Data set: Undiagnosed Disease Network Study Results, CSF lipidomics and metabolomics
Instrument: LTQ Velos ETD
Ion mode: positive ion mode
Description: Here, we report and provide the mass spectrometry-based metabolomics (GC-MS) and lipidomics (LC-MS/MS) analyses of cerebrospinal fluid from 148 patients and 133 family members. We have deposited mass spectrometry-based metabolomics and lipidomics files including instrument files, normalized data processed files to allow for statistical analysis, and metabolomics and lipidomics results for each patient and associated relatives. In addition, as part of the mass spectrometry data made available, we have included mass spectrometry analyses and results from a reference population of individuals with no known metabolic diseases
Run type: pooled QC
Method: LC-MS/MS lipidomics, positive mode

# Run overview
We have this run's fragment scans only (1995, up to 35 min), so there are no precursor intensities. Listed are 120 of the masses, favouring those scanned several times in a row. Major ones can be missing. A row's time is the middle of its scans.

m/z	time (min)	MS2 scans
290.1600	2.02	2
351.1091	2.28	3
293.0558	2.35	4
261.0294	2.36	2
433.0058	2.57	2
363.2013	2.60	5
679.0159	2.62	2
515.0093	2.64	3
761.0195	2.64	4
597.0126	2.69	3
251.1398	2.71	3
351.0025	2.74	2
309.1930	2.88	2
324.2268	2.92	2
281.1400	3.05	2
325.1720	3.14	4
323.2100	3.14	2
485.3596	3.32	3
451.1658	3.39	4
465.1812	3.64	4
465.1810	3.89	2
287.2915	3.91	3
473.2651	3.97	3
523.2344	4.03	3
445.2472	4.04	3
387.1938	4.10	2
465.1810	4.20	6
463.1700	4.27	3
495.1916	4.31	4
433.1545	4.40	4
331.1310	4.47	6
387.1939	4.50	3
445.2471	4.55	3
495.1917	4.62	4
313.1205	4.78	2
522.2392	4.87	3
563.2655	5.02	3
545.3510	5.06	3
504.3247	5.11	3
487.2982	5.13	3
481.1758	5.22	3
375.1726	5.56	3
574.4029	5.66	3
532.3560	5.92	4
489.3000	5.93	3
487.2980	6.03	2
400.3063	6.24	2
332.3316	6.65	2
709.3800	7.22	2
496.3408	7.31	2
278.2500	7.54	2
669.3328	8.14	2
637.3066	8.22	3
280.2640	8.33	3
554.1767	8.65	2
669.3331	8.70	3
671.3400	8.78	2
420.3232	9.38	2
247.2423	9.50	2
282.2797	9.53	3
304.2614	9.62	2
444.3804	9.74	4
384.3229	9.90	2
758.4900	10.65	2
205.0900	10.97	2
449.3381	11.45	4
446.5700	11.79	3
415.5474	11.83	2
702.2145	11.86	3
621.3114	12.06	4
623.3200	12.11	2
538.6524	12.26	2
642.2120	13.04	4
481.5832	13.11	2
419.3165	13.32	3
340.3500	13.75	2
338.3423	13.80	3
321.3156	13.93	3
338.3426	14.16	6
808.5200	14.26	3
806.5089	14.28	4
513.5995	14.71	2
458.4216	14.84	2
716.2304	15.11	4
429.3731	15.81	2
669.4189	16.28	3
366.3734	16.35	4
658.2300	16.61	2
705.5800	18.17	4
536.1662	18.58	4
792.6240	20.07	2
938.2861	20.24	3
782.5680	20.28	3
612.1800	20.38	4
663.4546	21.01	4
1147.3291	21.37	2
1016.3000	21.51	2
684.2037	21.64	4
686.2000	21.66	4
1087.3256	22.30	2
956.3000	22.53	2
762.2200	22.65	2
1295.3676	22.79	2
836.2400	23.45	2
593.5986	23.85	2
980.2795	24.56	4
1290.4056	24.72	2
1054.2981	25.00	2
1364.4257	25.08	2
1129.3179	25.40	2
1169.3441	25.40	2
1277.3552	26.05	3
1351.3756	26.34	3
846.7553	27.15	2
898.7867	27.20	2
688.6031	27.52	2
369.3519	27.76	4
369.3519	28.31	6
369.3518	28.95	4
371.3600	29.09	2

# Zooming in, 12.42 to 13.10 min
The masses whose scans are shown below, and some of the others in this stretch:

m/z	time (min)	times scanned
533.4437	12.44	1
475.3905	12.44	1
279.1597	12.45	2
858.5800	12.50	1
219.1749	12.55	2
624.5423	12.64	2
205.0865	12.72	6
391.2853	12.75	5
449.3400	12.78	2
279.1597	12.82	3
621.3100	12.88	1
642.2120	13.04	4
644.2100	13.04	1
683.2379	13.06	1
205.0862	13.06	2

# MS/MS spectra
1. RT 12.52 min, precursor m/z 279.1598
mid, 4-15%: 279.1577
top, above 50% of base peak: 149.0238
Ion C16H23O4+, likely [M+H]+ of C16H22O4; structure open. Estimated probability 0.78. Likely class: Benzene and substituted derivatives.
Annotated peaks: 279.1577 C16H23O4+ precursor; 149.0238 C8H5O3+ loss of C8H18O
Ranked candidates for C16H22O4 [M+H]+: Dibutyl phthalate, CCCCOC(=O)c1ccccc1C(=O)OCCCC: 0.30; Octyl hydrogen phthalate, CCCCCCCCOC(=O)c1ccccc1C(=O)O: 0.07; Diisobutyl phthalate, CC(C)COC(=O)c1ccccc1C(=O)OCC(C)C: 0.06; something else: 0.57

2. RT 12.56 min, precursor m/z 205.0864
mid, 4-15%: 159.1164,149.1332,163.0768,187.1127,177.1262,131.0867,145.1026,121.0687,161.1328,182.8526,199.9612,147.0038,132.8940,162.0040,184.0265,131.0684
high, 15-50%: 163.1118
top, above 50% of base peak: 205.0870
Ion formula probably C12H13O3+. This scan alone may not settle the call.

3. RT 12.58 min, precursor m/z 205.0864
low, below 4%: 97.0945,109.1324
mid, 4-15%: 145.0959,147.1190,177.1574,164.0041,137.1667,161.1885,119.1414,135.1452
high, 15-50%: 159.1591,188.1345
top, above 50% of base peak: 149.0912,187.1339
Ion formula probably C12H13O3+. This scan alone may not settle the call. Much of the strong signal is not assigned to this ion.

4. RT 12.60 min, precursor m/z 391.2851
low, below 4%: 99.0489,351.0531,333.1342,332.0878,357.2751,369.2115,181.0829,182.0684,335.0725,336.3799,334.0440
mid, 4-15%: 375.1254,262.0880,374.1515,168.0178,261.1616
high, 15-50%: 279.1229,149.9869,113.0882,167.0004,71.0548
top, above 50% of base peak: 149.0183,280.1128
Ion formula probably C24H39O4+. This scan alone may not settle the call. Much of the strong signal is not assigned to this ion.

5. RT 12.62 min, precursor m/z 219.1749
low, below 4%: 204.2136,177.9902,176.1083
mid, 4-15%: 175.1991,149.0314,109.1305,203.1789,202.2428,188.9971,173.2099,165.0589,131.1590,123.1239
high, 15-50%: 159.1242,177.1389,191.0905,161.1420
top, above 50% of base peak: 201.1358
Ion formula probably C15H23O+. This scan alone may not settle the call. Much of the strong signal is not assigned to this ion.

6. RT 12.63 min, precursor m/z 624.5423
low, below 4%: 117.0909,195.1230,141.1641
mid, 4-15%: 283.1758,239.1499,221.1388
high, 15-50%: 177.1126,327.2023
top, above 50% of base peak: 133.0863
Ion formula probably C34H74NO8+. Estimated probability 0.52.
Annotated peaks: 327.2023 C14H31O8+; 283.1758 C12H27O7+; 239.1499 C10H23O6+
Ranked candidates for C34H70O8 [M+NH4]+: CCCCCCCCCCOCCOCCOCCOCCOCCOCCOCCOCCCCCCCCCC: 0.29; something else: 0.71

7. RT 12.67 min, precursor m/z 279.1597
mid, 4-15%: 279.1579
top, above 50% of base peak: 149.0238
Ion C16H23O4+, likely [M+H]+ of C16H22O4; structure open. Estimated probability 0.78. Likely class: Benzene and substituted derivatives.
Annotated peaks: 279.1579 C16H23O4+ precursor; 149.0238 C8H5O3+ loss of C8H18O
Ranked candidates for C16H22O4 [M+H]+: Dibutyl phthalate, CCCCOC(=O)c1ccccc1C(=O)OCCCC: 0.30; Octyl hydrogen phthalate, CCCCCCCCOC(=O)c1ccccc1C(=O)O: 0.07; Diisobutyl phthalate, CC(C)COC(=O)c1ccccc1C(=O)OCC(C)C: 0.06; something else: 0.57

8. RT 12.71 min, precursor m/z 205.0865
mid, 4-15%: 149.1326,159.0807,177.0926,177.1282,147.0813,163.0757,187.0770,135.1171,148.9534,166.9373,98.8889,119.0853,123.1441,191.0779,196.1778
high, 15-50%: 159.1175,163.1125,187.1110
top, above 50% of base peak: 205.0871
Composition C12H13O3+; not identified further.

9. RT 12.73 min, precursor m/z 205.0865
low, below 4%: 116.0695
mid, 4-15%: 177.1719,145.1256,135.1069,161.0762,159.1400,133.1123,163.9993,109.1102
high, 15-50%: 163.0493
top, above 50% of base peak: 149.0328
Ion formula probably C12H13O3+. This scan alone may not settle the call. Much of the strong signal is not assigned to this ion.

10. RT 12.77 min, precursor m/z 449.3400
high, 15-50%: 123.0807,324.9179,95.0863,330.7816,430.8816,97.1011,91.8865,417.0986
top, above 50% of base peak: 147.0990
Ion formula probably C26H45N2O4+. This scan alone may not settle the call.

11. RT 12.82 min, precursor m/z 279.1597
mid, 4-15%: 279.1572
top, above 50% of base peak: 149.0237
Ion C16H23O4+, likely [M+H]+ of C16H22O4; structure open. Estimated probability 0.90. Likely class: Benzene and substituted derivatives.
Annotated peaks: 279.1572 C16H23O4+ precursor; 149.0237 C8H5O3+ loss of C8H18O
Ranked candidates for C16H22O4 [M+H]+: Dibutyl phthalate, CCCCOC(=O)c1ccccc1C(=O)OCCCC: 0.35; Diisobutyl phthalate, CC(C)COC(=O)c1ccccc1C(=O)OCC(C)C: 0.06; Octyl hydrogen phthalate, CCCCCCCCOC(=O)c1ccccc1C(=O)O: 0.06; something else: 0.53

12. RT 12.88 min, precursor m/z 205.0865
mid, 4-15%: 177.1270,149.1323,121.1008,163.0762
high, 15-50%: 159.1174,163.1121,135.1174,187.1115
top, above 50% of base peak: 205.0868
Ion formula probably C12H13O3+. This scan alone may not settle the call.

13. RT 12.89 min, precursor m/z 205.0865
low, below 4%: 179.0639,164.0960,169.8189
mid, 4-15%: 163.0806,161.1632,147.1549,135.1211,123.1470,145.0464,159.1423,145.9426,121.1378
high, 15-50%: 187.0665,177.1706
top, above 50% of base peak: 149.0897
Ion formula probably C12H13O3+. This scan alone may not settle the call. Much of the strong signal is not assigned to this ion.

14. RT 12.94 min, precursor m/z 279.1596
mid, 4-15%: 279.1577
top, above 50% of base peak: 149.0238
Ion C16H23O4+, likely [M+H]+ of C16H22O4; structure open. Estimated probability 0.82. Likely class: Benzene and substituted derivatives.
Annotated peaks: 279.1577 C16H23O4+ precursor; 149.0238 C8H5O3+ loss of C8H18O

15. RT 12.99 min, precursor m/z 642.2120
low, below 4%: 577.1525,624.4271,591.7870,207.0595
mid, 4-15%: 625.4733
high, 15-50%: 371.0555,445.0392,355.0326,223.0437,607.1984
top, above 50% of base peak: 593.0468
Likely siloxane background ion. This scan alone may not settle the call. Estimated probability 0.93.

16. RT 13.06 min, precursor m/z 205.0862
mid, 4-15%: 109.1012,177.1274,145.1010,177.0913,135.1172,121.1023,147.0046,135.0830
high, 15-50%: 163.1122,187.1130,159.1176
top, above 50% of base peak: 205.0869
Ion formula probably C12H13O3+. This scan alone may not settle the call.

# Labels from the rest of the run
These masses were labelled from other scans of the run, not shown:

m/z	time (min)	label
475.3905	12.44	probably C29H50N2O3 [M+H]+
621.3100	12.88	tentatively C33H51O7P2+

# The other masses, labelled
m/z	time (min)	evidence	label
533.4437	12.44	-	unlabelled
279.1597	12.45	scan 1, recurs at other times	probably C16H22O4 [M+H]+ (perhaps background, or a peak's tail)
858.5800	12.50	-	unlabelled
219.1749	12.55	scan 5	tentatively C15H23O+ (the spectrum may be mixed)
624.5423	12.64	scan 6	tentatively C34H74NO8+
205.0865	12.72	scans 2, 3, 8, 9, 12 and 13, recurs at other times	tentatively C12H13O3+ (perhaps background, or a peak's tail)
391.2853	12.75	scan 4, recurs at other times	tentatively C24H39O4+ (the spectrum may be mixed) (perhaps background, or a peak's tail)
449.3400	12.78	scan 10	tentatively C26H45N2O4+
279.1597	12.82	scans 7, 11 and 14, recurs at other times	probably C16H22O4 [M+H]+ (perhaps background, or a peak's tail)
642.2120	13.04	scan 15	probably a siloxane background ion
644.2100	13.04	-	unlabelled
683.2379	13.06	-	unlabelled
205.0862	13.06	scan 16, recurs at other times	tentatively C12H13O3+ (perhaps background, or a peak's tail)